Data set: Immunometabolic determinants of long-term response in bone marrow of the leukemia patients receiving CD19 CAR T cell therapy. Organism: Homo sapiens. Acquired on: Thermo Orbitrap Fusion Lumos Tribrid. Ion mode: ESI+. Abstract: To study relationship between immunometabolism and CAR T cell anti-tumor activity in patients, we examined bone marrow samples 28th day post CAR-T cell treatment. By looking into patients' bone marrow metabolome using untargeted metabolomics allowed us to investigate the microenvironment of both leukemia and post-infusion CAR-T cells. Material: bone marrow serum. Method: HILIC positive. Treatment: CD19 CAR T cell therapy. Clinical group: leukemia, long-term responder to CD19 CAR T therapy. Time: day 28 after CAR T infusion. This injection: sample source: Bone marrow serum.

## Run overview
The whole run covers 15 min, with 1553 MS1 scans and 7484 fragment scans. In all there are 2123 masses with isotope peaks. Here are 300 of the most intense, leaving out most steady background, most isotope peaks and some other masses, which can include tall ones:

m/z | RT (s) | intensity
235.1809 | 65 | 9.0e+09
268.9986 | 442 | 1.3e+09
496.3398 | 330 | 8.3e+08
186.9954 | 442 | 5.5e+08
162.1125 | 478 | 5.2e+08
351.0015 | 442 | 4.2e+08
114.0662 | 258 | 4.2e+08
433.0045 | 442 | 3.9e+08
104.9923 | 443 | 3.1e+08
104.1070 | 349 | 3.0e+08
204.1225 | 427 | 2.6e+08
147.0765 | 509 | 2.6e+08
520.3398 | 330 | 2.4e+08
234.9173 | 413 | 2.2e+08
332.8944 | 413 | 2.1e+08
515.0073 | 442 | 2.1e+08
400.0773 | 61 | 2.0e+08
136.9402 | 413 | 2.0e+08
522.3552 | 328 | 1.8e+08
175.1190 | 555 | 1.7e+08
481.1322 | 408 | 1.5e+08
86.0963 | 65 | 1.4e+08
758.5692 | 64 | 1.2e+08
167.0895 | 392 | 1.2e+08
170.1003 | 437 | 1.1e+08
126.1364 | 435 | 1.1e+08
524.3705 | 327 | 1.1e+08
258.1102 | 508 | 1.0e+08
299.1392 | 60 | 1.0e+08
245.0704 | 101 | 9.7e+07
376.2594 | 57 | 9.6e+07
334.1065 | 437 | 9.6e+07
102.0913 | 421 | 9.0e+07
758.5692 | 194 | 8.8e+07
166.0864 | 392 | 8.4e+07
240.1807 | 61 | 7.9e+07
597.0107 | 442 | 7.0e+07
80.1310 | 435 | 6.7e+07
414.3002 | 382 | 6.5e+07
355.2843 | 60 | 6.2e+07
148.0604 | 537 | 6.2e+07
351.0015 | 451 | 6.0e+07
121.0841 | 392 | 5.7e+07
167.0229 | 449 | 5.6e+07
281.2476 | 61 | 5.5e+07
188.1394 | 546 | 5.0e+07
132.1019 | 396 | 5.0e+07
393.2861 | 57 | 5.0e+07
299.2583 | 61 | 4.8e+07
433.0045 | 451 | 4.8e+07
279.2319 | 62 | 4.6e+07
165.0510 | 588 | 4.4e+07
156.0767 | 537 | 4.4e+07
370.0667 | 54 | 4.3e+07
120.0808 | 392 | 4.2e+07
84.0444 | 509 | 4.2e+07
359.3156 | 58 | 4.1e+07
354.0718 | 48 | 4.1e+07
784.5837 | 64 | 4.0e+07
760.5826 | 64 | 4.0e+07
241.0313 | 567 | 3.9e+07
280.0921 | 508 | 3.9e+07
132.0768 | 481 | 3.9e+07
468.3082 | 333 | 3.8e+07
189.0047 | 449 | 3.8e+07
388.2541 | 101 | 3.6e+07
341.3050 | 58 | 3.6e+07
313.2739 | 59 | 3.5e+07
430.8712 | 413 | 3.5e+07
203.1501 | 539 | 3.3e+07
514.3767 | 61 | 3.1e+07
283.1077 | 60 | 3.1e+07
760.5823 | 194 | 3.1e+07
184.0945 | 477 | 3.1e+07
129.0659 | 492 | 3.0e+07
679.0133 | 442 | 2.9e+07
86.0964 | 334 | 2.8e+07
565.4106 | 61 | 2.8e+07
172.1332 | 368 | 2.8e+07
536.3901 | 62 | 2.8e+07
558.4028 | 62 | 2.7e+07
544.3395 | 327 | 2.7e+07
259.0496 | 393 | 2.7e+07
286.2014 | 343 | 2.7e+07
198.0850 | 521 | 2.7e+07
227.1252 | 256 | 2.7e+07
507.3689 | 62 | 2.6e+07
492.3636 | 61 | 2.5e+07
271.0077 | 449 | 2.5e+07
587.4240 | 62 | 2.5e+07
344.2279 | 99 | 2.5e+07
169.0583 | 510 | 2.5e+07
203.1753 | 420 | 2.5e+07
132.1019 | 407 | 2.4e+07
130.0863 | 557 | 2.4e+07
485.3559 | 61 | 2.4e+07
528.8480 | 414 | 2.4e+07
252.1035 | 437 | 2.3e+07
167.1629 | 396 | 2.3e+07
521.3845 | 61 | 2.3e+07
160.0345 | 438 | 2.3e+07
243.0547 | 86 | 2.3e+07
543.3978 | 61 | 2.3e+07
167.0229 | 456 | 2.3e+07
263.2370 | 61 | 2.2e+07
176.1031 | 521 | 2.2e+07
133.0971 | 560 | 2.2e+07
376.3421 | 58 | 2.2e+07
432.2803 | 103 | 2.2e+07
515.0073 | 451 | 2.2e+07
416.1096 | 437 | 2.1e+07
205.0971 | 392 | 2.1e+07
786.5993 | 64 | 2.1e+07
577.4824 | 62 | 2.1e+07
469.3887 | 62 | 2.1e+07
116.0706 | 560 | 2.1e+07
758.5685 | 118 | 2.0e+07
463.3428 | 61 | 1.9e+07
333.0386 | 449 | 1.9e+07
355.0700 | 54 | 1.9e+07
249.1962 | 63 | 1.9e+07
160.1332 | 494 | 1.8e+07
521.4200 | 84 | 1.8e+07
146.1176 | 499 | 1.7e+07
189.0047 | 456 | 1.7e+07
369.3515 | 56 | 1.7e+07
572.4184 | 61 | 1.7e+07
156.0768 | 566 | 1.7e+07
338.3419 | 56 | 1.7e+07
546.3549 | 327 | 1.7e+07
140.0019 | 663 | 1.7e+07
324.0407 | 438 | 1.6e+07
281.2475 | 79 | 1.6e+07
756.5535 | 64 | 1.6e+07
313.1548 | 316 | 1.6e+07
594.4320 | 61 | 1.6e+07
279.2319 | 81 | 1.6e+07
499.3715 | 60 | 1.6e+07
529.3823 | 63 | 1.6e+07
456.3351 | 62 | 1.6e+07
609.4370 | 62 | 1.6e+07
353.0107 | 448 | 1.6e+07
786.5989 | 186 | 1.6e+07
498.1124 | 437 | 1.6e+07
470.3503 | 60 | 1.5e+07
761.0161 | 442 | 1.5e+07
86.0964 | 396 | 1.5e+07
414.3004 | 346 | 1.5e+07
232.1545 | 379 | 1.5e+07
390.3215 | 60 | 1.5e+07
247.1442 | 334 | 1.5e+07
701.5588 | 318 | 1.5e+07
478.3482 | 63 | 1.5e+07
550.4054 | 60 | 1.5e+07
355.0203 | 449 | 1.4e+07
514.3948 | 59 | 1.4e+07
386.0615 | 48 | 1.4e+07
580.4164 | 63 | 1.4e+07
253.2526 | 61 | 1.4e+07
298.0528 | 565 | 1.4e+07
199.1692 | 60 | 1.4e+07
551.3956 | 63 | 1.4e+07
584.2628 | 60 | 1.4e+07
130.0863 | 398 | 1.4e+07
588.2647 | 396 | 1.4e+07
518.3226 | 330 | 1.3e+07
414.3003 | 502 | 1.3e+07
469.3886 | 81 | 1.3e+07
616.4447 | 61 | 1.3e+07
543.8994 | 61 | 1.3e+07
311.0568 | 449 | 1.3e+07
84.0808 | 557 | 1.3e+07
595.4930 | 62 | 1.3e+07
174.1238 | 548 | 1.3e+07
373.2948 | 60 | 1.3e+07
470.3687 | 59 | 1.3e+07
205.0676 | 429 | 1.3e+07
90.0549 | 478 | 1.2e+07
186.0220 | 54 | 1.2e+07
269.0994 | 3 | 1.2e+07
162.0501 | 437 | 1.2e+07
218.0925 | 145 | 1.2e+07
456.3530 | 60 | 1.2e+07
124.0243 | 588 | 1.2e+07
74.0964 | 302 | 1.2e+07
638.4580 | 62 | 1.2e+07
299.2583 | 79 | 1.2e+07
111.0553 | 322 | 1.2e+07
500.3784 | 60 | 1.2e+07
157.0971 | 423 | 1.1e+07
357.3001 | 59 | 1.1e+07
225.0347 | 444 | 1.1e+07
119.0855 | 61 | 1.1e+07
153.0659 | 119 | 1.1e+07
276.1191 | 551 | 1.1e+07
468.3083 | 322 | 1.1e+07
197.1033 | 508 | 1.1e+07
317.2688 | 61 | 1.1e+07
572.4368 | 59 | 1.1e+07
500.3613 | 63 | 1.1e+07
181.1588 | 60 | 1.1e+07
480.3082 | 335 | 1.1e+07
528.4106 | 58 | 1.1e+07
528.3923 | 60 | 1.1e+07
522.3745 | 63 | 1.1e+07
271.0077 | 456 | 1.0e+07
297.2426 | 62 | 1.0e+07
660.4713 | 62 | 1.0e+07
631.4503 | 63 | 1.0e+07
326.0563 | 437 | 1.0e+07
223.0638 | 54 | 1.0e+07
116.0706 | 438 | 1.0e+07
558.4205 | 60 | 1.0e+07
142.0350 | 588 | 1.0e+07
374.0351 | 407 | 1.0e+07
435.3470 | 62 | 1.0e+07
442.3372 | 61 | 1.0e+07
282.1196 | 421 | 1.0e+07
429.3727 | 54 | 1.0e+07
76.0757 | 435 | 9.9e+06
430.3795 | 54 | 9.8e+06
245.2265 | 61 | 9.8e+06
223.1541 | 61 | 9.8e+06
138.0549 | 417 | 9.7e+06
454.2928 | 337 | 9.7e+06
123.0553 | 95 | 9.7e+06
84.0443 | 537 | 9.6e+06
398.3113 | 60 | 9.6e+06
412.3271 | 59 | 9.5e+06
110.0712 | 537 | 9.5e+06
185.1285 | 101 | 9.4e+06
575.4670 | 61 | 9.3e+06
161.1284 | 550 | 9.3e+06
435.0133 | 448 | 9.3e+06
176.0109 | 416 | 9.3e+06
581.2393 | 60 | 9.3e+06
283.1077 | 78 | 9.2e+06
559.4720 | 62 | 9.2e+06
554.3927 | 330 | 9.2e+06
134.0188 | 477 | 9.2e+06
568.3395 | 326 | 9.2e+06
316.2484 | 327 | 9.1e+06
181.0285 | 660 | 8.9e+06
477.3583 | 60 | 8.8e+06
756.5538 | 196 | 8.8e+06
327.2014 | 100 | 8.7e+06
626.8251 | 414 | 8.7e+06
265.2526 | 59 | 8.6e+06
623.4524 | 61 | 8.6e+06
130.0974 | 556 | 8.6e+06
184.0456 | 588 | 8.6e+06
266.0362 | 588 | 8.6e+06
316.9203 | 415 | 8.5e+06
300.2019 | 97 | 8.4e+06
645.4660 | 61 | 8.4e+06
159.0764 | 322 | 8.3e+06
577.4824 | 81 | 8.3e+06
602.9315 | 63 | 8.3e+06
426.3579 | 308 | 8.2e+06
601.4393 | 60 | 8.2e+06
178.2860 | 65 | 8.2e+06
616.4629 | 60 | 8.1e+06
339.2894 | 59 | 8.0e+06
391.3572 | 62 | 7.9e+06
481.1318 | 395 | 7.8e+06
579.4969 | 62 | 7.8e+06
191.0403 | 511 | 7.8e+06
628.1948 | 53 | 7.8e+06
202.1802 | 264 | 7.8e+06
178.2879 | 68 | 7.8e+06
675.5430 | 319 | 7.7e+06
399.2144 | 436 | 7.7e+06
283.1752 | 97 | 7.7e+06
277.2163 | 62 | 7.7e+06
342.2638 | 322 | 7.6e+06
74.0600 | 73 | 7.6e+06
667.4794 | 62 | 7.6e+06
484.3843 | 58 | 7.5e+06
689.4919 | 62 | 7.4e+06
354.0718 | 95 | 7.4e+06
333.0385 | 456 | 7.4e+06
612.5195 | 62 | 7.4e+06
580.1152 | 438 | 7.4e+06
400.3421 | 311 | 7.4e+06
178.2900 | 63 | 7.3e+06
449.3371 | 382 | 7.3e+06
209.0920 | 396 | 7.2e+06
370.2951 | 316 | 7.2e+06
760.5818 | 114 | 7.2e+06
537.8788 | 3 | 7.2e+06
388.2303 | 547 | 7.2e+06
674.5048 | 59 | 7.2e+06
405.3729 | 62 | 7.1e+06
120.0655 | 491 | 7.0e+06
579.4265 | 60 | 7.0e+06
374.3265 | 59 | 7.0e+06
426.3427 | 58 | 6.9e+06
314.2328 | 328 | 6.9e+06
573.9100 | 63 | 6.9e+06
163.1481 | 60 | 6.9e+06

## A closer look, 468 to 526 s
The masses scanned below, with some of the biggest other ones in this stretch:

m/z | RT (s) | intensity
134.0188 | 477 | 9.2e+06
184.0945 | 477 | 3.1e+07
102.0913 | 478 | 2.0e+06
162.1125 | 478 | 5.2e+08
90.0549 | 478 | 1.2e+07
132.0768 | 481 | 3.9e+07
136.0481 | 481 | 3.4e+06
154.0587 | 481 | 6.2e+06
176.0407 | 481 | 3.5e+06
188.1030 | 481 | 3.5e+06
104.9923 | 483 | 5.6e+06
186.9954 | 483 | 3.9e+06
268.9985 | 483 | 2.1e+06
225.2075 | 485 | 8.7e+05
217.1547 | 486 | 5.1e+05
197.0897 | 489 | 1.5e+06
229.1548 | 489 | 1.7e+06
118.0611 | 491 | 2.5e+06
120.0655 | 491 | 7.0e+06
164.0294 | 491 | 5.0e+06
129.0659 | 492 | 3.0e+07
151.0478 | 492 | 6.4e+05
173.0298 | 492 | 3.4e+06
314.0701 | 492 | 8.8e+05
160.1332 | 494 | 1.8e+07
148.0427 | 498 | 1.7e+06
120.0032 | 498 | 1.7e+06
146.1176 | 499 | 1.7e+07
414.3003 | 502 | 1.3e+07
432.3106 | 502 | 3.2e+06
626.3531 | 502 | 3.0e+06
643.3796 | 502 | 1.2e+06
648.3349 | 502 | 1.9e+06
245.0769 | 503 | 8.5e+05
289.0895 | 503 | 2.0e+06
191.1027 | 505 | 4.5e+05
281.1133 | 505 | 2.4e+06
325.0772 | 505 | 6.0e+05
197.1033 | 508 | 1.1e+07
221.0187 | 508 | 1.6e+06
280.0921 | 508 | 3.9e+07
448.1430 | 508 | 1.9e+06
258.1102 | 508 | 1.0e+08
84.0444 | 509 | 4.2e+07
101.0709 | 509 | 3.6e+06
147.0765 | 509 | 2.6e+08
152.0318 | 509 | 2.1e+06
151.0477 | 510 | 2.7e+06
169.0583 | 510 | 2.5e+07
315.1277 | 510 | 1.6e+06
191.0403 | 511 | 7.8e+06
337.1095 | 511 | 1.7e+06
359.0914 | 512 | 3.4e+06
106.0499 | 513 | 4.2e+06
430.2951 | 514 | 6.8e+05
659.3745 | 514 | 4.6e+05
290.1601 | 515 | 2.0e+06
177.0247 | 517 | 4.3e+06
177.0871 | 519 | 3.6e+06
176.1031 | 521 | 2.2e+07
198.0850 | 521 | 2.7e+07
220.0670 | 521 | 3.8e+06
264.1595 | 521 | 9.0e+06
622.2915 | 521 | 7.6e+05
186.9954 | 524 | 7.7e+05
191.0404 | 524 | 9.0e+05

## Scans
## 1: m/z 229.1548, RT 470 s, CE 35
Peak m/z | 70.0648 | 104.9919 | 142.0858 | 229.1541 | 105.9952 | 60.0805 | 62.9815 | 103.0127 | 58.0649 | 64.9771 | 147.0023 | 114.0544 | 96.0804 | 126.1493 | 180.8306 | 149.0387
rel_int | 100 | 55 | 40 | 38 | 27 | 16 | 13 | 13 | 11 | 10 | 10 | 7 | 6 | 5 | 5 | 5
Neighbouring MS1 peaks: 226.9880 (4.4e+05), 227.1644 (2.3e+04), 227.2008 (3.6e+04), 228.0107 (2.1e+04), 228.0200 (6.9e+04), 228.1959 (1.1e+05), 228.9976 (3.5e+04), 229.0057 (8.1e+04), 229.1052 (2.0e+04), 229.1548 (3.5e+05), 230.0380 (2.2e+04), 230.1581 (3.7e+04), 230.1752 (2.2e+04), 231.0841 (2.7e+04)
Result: Ion formula probably C11H21N2O3+. A better scan would help confirm this.
Peak assignments: 58.0649: C3H8N+; 60.0805: C3H10N+; 70.0648: C4H8N+; 96.0804: C6H10N+; 103.0127: C2H3N2O3+; 114.0544: C5H8NO2+; 142.0858: C7H12NO2+ (C4H9NO lost); 229.1541: C11H21N2O3+ (precursor)

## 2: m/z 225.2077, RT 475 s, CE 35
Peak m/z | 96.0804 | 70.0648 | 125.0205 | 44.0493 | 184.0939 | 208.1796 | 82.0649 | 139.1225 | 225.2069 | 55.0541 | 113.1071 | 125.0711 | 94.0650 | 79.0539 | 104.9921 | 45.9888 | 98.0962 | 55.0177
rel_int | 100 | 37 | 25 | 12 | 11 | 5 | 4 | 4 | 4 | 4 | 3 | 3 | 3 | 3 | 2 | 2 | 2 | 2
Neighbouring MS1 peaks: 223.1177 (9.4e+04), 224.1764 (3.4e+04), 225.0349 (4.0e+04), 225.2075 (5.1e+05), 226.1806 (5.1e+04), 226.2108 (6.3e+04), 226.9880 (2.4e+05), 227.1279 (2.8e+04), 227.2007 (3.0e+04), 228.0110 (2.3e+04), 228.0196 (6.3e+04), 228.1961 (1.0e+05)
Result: Likely formula C12H24N4 ([M+H]+, ion C12H25N4+).
Peak assignments: 44.0493: C2H6N+; 70.0648: C4H8N+; 82.0649: C5H8N+; 96.0804: C6H10N+; 139.1225: C8H15N2+ (C4H10N2 lost); 208.1796: C12H22N3+ (NH3 lost); 225.2069: C12H25N4+ (precursor)
Possible structures for C12H24N4 [M+H]+ (probability): 0.16 CC1CC2NC(C)NC3NC(C)CC(N1)C23; 0.08 5,12-dimethyl-1,4,8,11-tetrazacyclotetradeca-4,11-diene, CC1=NCCNCCC(C)=NCCNCC1; 0.07 CC1CC2NC(C)CC3NC(C)CC(N1)N32; 0.69 not listed

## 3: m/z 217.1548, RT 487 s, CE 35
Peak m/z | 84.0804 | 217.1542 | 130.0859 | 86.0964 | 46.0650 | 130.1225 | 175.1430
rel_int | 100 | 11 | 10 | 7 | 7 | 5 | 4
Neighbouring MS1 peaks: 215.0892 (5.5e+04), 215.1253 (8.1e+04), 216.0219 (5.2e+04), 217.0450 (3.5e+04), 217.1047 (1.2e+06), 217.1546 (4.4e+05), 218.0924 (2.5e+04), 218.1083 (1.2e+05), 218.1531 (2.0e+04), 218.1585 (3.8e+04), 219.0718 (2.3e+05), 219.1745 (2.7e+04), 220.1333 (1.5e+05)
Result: [M+H]+ of C10H20N2O3; best candidate, uncertain: N2-acetyl,N6,N6-dimethyllysine, CC(=O)NC(CCCCN(C)C)C(=O)O. Likely class: Carboxylic acids and derivatives. The spectrum may be mixed.
Peak assignments: 46.0650: C2H8N+; 84.0804: C5H10N+; 86.0964: C5H12N+; 130.0859: C6H12NO2+ (C4H9NO lost); 130.1225: C7H16NO+ (C3H5NO2 lost); 175.1430: C8H19N2O2+ (C2H2O lost); 217.1542: C10H21N2O3+ (precursor)
Possible structures for C10H20N2O3 [M+H]+ (probability): 0.68 N2-acetyl,N6,N6-dimethyllysine, CC(=O)NC(CCCCN(C)C)C(=O)O; 0.32 not listed

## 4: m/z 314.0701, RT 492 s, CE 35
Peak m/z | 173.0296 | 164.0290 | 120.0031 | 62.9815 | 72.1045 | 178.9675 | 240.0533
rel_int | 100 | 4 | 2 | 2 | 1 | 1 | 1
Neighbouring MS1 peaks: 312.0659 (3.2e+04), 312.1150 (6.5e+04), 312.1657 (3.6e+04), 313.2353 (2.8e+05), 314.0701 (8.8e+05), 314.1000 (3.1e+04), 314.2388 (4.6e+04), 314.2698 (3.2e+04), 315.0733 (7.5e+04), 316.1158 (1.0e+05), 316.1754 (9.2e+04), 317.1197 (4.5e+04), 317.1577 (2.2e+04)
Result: Unassigned.

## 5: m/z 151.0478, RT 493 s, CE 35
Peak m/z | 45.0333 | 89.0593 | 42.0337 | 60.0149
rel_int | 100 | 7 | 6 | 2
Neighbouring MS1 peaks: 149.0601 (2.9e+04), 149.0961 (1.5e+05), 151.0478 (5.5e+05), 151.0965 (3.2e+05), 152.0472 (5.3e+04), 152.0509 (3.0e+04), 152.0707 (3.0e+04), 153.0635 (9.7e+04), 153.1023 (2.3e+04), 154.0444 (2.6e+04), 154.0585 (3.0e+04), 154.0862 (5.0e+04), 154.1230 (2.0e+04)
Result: Ion formula C5H8N2NaO2+; adduct and structure open. This ion alone may not settle the call.
Peak assignments: 42.0337: C2H4N+; 45.0333: C2H5O+

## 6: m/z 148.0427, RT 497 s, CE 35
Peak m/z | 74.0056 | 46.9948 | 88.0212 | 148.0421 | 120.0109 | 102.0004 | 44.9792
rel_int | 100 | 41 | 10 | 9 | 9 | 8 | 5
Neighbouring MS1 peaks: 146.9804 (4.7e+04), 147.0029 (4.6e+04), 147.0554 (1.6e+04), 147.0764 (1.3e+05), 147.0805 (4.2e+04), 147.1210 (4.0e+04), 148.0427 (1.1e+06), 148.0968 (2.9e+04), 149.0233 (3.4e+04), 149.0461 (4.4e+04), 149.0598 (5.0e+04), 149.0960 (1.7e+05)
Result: Ion formula C5H10NO2S+; adduct and structure open. Likely class: Carboxylic acids and derivatives.
Peak assignments: 44.9792: CHS+; 46.9948: CH3S+; 74.0056: C2H4NS+ (C3H6O2 lost); 88.0212: C3H6NS+ (C2H4O2 lost); 102.0004: C3H4NOS+ (C2H6O lost); 120.0109: C3H6NO2S+ (C2H4 lost); 148.0421: C5H10NO2S+ (precursor)

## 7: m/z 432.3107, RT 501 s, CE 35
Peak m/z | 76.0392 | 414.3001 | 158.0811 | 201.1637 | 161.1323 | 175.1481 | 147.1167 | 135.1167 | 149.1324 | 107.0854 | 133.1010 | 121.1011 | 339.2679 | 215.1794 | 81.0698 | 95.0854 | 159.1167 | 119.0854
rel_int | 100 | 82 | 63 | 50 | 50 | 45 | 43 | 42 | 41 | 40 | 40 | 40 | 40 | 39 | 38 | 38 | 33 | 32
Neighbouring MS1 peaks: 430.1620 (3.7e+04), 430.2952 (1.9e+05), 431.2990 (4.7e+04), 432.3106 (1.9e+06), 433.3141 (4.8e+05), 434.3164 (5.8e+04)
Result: Ion formula C26H42NO4+; adduct and structure open. Likely class: Steroids and steroid derivatives.
Peak assignments: 76.0392: C2H6NO2+; 81.0698: C6H9+; 95.0854: C7H11+; 107.0854: C8H11+; 119.0854: C9H11+; 121.1011: C9H13+; 133.1010: C10H13+; 135.1167: C10H15+; 147.1167: C11H15+; 149.1324: C11H17+; 158.0811: C7H12NO3+; 159.1167: C12H15+; 161.1323: C12H17+; 175.1481: C13H19+; 201.1637: C15H21+; 215.1794: C16H23+; 339.2679: C24H35O+ (C2H7NO3 lost)

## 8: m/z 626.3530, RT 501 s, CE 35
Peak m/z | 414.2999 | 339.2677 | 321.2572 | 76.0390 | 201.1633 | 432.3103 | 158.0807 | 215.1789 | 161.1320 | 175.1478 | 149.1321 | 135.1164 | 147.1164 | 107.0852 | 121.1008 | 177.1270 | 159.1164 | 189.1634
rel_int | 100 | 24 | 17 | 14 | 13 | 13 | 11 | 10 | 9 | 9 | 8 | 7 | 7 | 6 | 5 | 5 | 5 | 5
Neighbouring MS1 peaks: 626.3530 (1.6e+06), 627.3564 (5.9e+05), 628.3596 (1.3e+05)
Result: Likely formula C32H51NO11 ([M+H]+, ion C32H52NO11+). Likely class: Steroids and steroid derivatives.
Peak assignments: 76.0390: C2H6NO2+; 107.0852: C8H11+; 121.1008: C9H13+; 135.1164: C10H15+; 147.1164: C11H15+; 149.1321: C11H17+; 158.0807: C7H12NO3+; 159.1164: C12H15+; 161.1320: C12H17+; 175.1478: C13H19+; 177.1270: C12H17O+; 189.1634: C14H21+; 201.1633: C15H21+; 215.1789: C16H23+; 321.2572: C24H33+; 339.2677: C24H35O+; 414.2999: C26H40NO3+; 432.3103: C26H42NO4+
Possible structures for C32H51NO11 [M+H]+ (probability): 0.17 Glycochenodeoxycholic acid 3-glucuronide, CC(CCC(=O)NCC(=O)O)C1CCC2C3C(O)CC4CC(OC5OC(C(=O)O)C(O)C(O)C5O)CCC4(C)C3CCC12C; 0.12 CC(CCC(=O)NCC(=O)O)C1CCC2C3CCC4CC(OC5OC(C(=O)O)C(O)C(O)C5O)CCC4(C)C3CC(O)C12C (in silico); 0.71 not listed

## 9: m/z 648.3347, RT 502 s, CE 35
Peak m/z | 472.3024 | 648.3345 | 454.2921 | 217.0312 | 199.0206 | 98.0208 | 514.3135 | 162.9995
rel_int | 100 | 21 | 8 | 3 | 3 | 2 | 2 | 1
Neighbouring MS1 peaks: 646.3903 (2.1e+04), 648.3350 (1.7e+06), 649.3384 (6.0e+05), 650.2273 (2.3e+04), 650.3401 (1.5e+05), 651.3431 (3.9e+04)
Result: Comes out with scan 8, and the two masses fit one molecule, C32H51NO11, as [M+H]+ there and [M+Na]+ here. That would make the ion C32H51NNaO11+.
Peak assignments: 454.2921: C26H41NNaO4+; 472.3024: C26H43NNaO5+; 648.3345: C32H51NNaO11+ (precursor)
Possible structures for C32H51NO11 [M+Na]+ (probability): 0.09 CC(CCC(=O)NCC(=O)O)C1CCC2C3CCC4CC(OC5OC(C(=O)O)C(O)C(O)C5O)CCC4(C)C3CC(O)C12C (in silico); 0.07 Glycochenodeoxycholic acid 3-glucuronide, CC(CCC(=O)NCC(=O)O)C1CCC2C3C(O)CC4CC(OC5OC(C(=O)O)C(O)C(O)C5O)CCC4(C)C3CCC12C; 0.84 not listed

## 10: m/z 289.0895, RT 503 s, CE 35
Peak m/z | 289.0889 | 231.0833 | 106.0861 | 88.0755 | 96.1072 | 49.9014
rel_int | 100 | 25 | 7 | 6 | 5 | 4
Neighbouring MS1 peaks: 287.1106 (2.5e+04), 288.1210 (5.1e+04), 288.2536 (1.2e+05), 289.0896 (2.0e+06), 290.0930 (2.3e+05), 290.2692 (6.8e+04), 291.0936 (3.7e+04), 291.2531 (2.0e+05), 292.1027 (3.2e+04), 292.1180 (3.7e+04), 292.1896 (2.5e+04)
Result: Small ions: 106.0861 C4H12NO2+, 88.0755 C4H10NO+.

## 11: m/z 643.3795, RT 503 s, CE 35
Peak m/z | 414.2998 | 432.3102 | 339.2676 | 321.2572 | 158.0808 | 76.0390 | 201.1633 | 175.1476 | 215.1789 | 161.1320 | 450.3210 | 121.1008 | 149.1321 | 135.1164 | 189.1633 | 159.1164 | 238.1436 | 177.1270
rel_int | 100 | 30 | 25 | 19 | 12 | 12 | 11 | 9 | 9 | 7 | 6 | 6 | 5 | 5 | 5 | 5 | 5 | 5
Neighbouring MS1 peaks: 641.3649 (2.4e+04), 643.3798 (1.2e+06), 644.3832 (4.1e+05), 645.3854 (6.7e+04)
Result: Appears at about the same time as scan 8, and the two masses fit one molecule, C32H51NO11, as [M+H]+ there and [M+NH4]+ here. So this ion is probably C32H55N2O11+.
Peak assignments: 76.0390: C2H6NO2+; 121.1008: C9H13+; 135.1164: C10H15+; 149.1321: C11H17+; 158.0808: C7H12NO3+; 159.1164: C12H15+; 161.1320: C12H17+; 175.1476: C13H19+; 177.1270: C12H17O+; 189.1633: C14H21+; 201.1633: C15H21+; 215.1789: C16H23+; 238.1436: C13H20NO3+; 321.2572: C24H33+; 339.2676: C24H35O+; 414.2998: C26H40NO3+; 432.3102: C26H42NO4+; 450.3210: C26H44NO5+

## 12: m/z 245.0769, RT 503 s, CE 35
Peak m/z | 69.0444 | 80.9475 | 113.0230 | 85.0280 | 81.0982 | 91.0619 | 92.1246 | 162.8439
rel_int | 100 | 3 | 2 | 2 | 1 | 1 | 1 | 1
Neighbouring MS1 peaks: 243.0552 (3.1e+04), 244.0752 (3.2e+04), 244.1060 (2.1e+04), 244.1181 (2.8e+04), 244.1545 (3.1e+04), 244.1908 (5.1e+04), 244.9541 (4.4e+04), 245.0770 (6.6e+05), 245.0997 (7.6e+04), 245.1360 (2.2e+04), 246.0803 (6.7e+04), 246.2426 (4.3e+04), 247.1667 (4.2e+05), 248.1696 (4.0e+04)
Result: Likely formula C9H12N2O6 ([M+H]+, ion C9H13N2O6+). Likely class: Organooxygen compounds.
Peak assignments: 69.0444: C3H5N2+
Possible structures for C9H12N2O6 [M+H]+ (probability): 0.14 O=C(O)C1OC(n2ccnc2)C(O)C(O)C1O (in silico); 0.06 O=C(O)C1OC(n2cccn2)C(O)C(O)C1O (in silico); 0.80 not listed

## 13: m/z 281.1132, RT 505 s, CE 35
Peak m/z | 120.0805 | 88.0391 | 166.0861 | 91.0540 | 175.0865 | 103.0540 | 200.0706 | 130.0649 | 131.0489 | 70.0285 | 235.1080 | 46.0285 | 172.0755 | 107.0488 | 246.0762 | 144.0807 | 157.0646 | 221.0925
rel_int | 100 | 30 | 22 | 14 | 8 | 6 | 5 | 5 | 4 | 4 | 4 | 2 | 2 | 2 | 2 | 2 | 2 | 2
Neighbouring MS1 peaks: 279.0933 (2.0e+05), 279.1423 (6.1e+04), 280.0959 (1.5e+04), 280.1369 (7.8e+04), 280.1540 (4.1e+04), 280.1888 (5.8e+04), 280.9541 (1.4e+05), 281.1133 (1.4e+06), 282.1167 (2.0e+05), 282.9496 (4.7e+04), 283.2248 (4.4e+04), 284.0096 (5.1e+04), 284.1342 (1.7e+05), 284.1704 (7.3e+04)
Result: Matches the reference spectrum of Asp-Phe. Formula C13H16N2O5, ion [M+H]+, structure NC(CC(=O)O)C(O)=NC(Cc1ccccc1)C(=O)O. (Carboxylic acids and derivatives).
Peak assignments: 46.0285: CH4NO+; 70.0285: C3H4NO+; 88.0391: C3H6NO2+; 91.0540: C7H7+ benzyl/tropylium; 103.0540: C8H7+; 107.0488: C7H7O+; 120.0805: C8H10N+ phenylalanine immonium; 130.0649: C9H8N+; 131.0489: C9H7O+; 144.0807: C10H10N+; 157.0646: C11H9O+; 166.0861: C9H12NO2+; 172.0755: C11H10NO+; 175.0865: C10H11N2O+; 200.0706: C12H10NO2+; 246.0762: C13H12NO4+ (H2O + NH3 lost)

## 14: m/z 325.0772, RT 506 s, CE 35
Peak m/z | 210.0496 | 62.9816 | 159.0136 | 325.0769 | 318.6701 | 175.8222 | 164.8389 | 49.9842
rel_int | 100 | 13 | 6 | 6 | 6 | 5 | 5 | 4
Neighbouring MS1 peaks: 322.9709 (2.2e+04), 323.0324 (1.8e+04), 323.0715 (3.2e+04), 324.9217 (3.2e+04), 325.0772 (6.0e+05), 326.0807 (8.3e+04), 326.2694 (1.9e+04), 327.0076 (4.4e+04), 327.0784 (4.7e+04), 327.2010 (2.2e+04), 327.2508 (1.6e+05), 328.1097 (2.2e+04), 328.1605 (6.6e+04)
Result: Appears at about the same time as scan 13, and together they fit one molecule, C13H16N2O5, as [M+H]+ there and [M+2Na-H]+ here. Going by this scan only: Formula candidates: C15H18ClN2O2S+, score 0.09.

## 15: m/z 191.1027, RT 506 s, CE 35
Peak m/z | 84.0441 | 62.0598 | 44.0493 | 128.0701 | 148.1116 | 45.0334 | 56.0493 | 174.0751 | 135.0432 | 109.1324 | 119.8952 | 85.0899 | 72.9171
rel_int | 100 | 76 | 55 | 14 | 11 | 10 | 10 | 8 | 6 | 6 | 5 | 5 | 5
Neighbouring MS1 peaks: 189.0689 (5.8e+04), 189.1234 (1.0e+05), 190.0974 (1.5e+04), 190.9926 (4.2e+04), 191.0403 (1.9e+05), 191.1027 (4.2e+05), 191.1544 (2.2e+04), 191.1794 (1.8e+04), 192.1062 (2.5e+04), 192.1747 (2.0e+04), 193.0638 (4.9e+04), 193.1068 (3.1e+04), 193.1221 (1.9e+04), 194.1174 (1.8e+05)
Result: Ion formula C7H15N2O4+; adduct and structure open. This ion alone may not settle the call.
Peak assignments: 44.0493: C2H6N+; 45.0334: C2H5O+; 56.0493: C3H6N+; 62.0598: C2H8NO+; 84.0441: C4H6NO+; 128.0701: C6H10NO2+ (CH5NO2 lost); 174.0751: C7H12NO4+ (NH3 lost)

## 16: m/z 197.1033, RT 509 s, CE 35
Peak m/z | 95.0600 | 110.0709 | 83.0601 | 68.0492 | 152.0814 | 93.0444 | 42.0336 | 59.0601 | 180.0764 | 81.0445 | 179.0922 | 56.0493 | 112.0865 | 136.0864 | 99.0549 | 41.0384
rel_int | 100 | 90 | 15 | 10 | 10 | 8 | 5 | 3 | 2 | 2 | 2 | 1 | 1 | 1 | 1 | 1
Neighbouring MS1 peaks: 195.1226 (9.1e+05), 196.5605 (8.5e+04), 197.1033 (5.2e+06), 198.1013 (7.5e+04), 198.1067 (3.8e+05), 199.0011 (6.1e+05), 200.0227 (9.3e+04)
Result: Likely formula C8H12N4O2 ([M+H]+, ion C8H13N4O2+). Likely class: Carboxylic acids and derivatives.
Peak assignments: 42.0336: C2H4N+; 68.0492: C4H6N+; 83.0601: C4H7N2+; 93.0444: C5H5N2+; 95.0600: C5H7N2+; 110.0709: C5H8N3+ (C3H5NO2 lost); 152.0814: C7H10N3O+ (CH3NO lost)
Possible structures for C8H12N4O2 [M+H]+ (probability): 0.43 2-acetamido-3-(1H-imidazol-5-yl)propanamide, CC(=O)NC(Cc1cnc[nH]1)C(N)=O; 0.32 N-acetyl-2-amino-3-(1H-imidazol-5-yl)propanamide, CC(=O)NC(=O)C(N)Cc1cnc[nH]1; 0.25 not listed

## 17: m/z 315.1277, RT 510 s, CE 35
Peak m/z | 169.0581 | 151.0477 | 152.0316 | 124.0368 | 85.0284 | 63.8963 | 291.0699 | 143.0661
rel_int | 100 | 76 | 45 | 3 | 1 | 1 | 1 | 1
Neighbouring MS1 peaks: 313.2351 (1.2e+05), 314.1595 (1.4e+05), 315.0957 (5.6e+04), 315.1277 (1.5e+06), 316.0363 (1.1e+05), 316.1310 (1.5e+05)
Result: Ion formula C10H20N4NaO6+; adduct and structure open. Likely class: Carboxylic acids and derivatives.
Peak assignments: 151.0477: C5H8N2NaO2+; 152.0316: C5H7NNaO3+; 169.0581: C5H10N2NaO3+

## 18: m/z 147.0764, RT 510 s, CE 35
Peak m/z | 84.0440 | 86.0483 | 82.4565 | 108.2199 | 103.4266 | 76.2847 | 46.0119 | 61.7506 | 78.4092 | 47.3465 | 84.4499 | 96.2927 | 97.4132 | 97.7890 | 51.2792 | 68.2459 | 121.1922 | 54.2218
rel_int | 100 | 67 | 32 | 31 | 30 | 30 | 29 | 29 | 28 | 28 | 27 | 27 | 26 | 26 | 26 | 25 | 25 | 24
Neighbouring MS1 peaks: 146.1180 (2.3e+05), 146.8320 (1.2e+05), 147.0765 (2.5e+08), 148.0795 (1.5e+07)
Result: Likely formula C5H10N2O3 ([M+H]+, ion C5H11N2O3+). Much of the strong signal is not assigned to this ion.

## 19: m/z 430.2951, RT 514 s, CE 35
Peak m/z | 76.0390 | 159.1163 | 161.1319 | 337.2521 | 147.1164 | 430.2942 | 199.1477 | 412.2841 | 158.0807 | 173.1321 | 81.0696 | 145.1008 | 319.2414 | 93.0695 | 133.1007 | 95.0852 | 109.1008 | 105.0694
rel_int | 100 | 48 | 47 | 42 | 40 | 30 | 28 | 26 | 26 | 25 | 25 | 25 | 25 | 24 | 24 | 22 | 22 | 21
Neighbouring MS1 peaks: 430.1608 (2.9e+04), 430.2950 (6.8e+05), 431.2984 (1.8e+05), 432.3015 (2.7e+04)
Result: Ion formula C26H40NO4+; adduct and structure open. Likely class: Steroids and steroid derivatives.
Peak assignments: 76.0390: C2H6NO2+; 81.0696: C6H9+; 93.0695: C7H9+; 95.0852: C7H11+; 105.0694: C8H9+; 109.1008: C8H13+; 133.1007: C10H13+; 145.1008: C11H13+; 147.1164: C11H15+; 158.0807: C7H12NO3+; 159.1163: C12H15+; 161.1319: C12H17+; 173.1321: C13H17+; 199.1477: C15H19+; 319.2414: C24H31+; 337.2521: C24H33O+ (C2H7NO3 lost); 412.2841: C26H38NO3+ (H2O lost); 430.2942: C26H40NO4+ (precursor)

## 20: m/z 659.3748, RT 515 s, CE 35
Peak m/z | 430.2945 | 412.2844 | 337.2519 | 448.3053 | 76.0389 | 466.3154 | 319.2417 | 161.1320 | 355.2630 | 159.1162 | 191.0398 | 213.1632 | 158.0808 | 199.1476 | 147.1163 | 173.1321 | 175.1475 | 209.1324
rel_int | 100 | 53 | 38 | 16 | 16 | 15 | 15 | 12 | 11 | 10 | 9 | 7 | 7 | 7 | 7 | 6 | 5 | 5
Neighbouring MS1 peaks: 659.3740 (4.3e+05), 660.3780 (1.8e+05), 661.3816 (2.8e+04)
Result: Likely formula C32H51NO12 ([M+NH4]+, ion C32H55N2O12+). Likely class: Steroids and steroid derivatives.
Peak assignments: 76.0389: C2H6NO2+; 147.1163: C11H15+; 158.0808: C7H12NO3+; 159.1162: C12H15+; 161.1320: C12H17+; 173.1321: C13H17+; 175.1475: C13H19+; 199.1476: C15H19+; 209.1324: C16H17+; 213.1632: C16H21+; 319.2417: C24H31+; 337.2519: C24H33O+; 355.2630: C24H35O2+; 430.2945: C26H40NO4+; 448.3053: C26H42NO5+; 466.3154: C26H44NO6+
Possible structures for C32H51NO12 [M+NH4]+ (probability): 0.05 CC(CCC(=O)NCC(=O)O)C1CCC2C3CCC4CC(OC5OC(C(=O)O)C(O)C(O)C5O)CC(O)C4(C)C3CC(O)C12C; 0.04 CC(CCC(=O)NCC(=O)O)C1CCC2C3C(O)CC4CC(OC5OC(C(=O)O)C(O)C(O)C5O)CCC4(C)C3CC(O)C12C; 0.03 CC(CCC(=O)NCC(=O)O)C1CCC2C3C(OC4OC(C(=O)O)C(O)C(O)C4O)C(O)C4CC(O)CCC4(C)C3CCC12C (in silico); 0.88 not listed

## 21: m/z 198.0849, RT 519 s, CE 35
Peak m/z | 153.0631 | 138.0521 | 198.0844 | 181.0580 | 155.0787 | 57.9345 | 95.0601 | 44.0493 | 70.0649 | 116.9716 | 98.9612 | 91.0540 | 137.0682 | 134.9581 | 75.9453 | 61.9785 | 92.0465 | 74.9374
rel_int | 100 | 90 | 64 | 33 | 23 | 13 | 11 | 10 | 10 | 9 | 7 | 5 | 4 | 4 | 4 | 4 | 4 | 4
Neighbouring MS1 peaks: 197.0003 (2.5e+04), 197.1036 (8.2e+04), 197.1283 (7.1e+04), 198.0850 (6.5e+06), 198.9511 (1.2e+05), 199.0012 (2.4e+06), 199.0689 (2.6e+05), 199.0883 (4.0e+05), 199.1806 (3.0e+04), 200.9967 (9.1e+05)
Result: [M+Na]+ of C6H13N3O3. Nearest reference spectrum Citrulline, NC(=O)NCCCC(N)C(=O)O; the fit is partial, so an isomer is as likely. Compound class: Organic acids and derivatives > Carboxylic acids and derivatives.
Peak assignments: 92.0465: C4H7NNa+; 137.0682: C5H10N2NaO+ (CH3NO2 lost); 138.0521: C5H9NNaO2+ (CH4N2O lost); 153.0631: C5H10N2NaO2+ (CH3NO lost); 155.0787: C5H12N2NaO2+ (HNCO lost); 181.0580: C6H10N2NaO3+ (NH3 lost); 198.0844: C6H13N3NaO3+ (precursor)

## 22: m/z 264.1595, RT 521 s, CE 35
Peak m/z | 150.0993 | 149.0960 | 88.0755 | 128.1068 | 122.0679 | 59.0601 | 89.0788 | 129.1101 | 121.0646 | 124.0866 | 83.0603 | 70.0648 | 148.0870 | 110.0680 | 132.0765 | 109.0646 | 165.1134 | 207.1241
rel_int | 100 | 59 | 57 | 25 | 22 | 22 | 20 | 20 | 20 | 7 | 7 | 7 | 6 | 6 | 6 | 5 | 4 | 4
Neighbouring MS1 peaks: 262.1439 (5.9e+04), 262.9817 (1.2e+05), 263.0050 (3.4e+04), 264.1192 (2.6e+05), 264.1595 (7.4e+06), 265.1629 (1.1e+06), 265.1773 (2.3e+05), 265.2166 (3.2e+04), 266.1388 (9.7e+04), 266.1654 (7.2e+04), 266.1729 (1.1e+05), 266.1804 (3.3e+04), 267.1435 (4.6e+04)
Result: Likely formula C15H21NO3 ([M+H]+, ion C15H22NO3+). Much of the strong signal is not assigned to this ion.

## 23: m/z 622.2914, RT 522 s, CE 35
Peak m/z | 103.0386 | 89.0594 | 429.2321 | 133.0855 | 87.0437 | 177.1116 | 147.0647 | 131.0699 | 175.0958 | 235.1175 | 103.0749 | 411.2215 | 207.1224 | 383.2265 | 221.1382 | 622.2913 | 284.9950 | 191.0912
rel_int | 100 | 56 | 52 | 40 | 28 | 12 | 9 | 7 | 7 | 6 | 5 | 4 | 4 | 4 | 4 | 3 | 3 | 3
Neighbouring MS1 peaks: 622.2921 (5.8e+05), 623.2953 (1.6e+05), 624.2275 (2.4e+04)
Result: Likely formula C24H44O17 ([M+NH4]+, ion C24H48NO17+). Likely class: Organooxygen compounds.
Peak assignments: 87.0437: C4H7O2+; 89.0594: C4H9O2+; 103.0386: C4H7O3+; 103.0749: C5H11O2+; 131.0699: C6H11O3+; 133.0855: C6H13O3+; 147.0647: C6H11O4+; 175.0958: C8H15O4+; 177.1116: C8H17O4+; 207.1224: C9H19O5+; 235.1175: C10H19O6+; 383.2265: C17H35O9+; 411.2215: C18H35O10+; 429.2321: C18H37O11+; 622.2913: C24H48NO17+ (precursor)
Possible structures for C24H44O17 [M+NH4]+ (probability): 0.14 O=C(COCCOCCOCCOCCOCCOCCOCCOCCO)OC1OC(C(=O)O)C(O)C(O)C1O (in silico); 0.86 not listed

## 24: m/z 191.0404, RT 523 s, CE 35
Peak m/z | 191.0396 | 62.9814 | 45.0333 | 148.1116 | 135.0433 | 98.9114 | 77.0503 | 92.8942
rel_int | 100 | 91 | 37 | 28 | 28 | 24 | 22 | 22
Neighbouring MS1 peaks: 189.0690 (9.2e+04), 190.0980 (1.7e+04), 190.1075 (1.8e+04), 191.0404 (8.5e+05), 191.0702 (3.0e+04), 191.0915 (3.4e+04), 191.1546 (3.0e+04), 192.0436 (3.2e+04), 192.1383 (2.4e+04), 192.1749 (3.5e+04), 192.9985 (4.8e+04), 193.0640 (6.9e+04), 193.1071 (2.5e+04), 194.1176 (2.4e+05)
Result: No confident match or formula.

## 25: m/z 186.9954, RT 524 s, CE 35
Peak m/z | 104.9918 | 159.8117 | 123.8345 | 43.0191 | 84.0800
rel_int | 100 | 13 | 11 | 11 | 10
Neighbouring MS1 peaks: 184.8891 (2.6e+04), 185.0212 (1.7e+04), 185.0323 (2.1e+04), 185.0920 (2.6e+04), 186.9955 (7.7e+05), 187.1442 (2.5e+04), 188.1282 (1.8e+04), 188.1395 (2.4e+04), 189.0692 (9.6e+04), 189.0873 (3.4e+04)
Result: Likely salt cluster ion: C4H6O4Na3+. A better scan would help confirm this.

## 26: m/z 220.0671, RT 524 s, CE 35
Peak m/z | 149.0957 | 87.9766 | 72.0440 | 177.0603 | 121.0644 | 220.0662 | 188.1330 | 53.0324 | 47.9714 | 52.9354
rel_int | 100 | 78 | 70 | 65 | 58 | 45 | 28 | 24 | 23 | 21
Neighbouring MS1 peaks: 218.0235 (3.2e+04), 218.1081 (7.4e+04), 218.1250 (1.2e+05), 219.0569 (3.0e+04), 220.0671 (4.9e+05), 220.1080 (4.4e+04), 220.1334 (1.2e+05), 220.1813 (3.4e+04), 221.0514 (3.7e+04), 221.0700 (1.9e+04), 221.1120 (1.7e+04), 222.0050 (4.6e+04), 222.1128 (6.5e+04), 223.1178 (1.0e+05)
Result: Appears at about the same time as scan 21, and the two masses fit one molecule, C6H13N3O3, as [M+Na]+ there and [M+2Na-H]+ here. Without that clue: Losses from the precursor: HNCO to 177.0603. Small ions: 72.0440 C3H6NO+.

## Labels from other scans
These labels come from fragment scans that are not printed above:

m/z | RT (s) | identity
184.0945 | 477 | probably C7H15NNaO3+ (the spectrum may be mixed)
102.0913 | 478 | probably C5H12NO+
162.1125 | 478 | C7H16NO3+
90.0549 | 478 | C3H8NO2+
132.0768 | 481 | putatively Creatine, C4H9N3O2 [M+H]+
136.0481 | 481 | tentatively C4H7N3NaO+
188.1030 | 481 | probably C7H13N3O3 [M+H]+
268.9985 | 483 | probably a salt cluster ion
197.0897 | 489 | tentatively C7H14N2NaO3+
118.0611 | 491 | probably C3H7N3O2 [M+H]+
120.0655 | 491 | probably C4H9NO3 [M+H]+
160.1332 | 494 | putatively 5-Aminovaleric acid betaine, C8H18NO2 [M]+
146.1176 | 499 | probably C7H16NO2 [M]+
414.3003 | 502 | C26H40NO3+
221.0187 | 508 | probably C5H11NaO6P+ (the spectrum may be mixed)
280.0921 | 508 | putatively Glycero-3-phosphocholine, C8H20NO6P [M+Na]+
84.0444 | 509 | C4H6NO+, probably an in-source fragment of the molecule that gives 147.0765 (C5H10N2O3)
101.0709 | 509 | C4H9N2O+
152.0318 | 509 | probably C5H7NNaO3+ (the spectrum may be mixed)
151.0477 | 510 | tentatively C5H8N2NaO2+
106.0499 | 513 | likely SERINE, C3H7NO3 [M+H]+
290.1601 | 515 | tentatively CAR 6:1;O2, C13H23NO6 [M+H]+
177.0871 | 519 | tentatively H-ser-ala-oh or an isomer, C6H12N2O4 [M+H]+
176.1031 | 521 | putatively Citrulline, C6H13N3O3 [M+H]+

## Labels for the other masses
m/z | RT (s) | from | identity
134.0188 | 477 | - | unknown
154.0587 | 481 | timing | probably [M+Na]+ of the molecule that gives 132.0768 (putatively Creatine)
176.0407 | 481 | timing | probably [M+2Na-H]+ of the molecule that gives 132.0768 (putatively Creatine)
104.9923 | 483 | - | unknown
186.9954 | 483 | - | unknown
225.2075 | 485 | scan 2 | probably C12H24N4 [M+H]+
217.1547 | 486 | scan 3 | tentatively N2-acetyl,N6,N6-dimethyllysine, C10H20N2O3 [M+H]+ (the spectrum may be mixed)
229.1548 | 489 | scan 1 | tentatively C11H21N2O3+
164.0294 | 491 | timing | probably [M+2Na-H]+ of the molecule that gives 120.0655 (C4H9NO3)
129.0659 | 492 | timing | probably [M+H]+ of the molecule that gives 151.0478 (C5H8N2O2)
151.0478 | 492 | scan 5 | probably C5H8N2NaO2+, which with 129.0659 and 173.0298 fits [M+Na]+ of C5H8N2O2
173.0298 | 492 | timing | probably [M+2Na-H]+ of the molecule that gives 151.0478 (C5H8N2O2)
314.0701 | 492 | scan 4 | unknown
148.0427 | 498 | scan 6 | C5H10NO2S+
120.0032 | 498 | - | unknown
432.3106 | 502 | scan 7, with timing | C26H42NO4+, probably an in-source fragment of the molecule that gives 626.3531 (C32H51NO11)
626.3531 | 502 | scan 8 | probably C32H51NO11 [M+H]+
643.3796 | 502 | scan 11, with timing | probably [M+NH4]+ of the molecule that gives 626.3531 (C32H51NO11)
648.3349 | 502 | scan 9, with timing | probably [M+Na]+ of the molecule that gives 626.3531 (C32H51NO11)
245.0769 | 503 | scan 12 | probably C9H12N2O6 [M+H]+
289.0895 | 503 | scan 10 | unknown
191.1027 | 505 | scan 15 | probably C7H15N2O4+
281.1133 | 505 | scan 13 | putatively Asp-Phe, C13H16N2O5 [M+H]+
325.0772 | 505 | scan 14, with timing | probably [M+2Na-H]+ of the molecule that gives 281.1133 (putatively Asp-Phe)
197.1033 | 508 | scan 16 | probably C8H12N4O2 [M+H]+
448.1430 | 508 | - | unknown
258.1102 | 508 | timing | probably [M+H]+ of the molecule that gives 280.0921 (putatively Glycero-3-phosphocholine)
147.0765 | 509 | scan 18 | probably C5H10N2O3 [M+H]+ (the spectrum may be mixed)
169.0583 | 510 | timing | probably [M+Na]+ of the molecule that gives 147.0765 (C5H10N2O3)
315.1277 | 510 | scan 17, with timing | probably [2M+Na]+ of the molecule that gives 147.0765 (C5H10N2O3)
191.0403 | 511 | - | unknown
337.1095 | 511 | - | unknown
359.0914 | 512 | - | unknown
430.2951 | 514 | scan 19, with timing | C26H40NO4+, probably an in-source fragment of the molecule that gives 659.3745 (C32H51NO12)
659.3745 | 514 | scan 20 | probably C32H51NO12 [M+NH4]+
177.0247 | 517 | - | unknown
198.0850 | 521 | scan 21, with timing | probably [M+Na]+ of the molecule that gives 176.1031 (putatively Citrulline)
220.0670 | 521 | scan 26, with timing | probably [M+2Na-H]+ of the molecule that gives 176.1031 (putatively Citrulline)
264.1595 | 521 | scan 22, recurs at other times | probably C15H21NO3 [M+H]+ (the spectrum may be mixed) (perhaps background, or a peak's tail)
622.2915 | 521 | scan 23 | probably C24H44O17 [M+NH4]+
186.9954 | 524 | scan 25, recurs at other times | probably a salt cluster ion (perhaps background, or a peak's tail)
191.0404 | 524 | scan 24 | unknown

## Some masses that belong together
- At 481 s, 3 masses probably come from one molecule, putatively Creatine (C4H9N3O2): 132.0768 [M+H]+, 154.0587 [M+Na]+ and 176.0407 [M+2Na-H]+.
- At 491 s, 2 masses probably come from one molecule, C4H9NO3: 120.0655 [M+H]+ and 164.0294 [M+2Na-H]+.
- At 492 s, 3 masses probably come from one molecule, C5H8N2O2: 151.0478 [M+Na]+, 129.0659 [M+H]+ and 173.0298 [M+2Na-H]+.
- At 502 s, 4 masses probably come from one molecule, C32H51NO11: 626.3531 [M+H]+, 648.3349 [M+Na]+, 643.3796 [M+NH4]+ and 432.3106 fragment.
- At 505 s, 2 masses probably come from one molecule, putatively Asp-Phe (C13H16N2O5): 281.1133 [M+H]+ and 325.0772 [M+2Na-H]+.
- At 508 s, 2 masses probably come from one molecule, putatively Glycero-3-phosphocholine (C8H20NO6P): 280.0921 [M+Na]+ and 258.1102 [M+H]+.
- At 509 s, 4 masses probably come from one molecule, C5H10N2O3: 147.0765 [M+H]+, 169.0583 [M+Na]+, 315.1277 [2M+Na]+ and 84.0444 fragment.
- At 514 s, 2 masses probably come from one molecule, C32H51NO12: 659.3745 [M+NH4]+ and 430.2951 fragment.
- At 521 s, 3 masses probably come from one molecule, putatively Citrulline (C6H13N3O3): 176.1031 [M+H]+, 198.0850 [M+Na]+ and 220.0670 [M+2Na-H]+.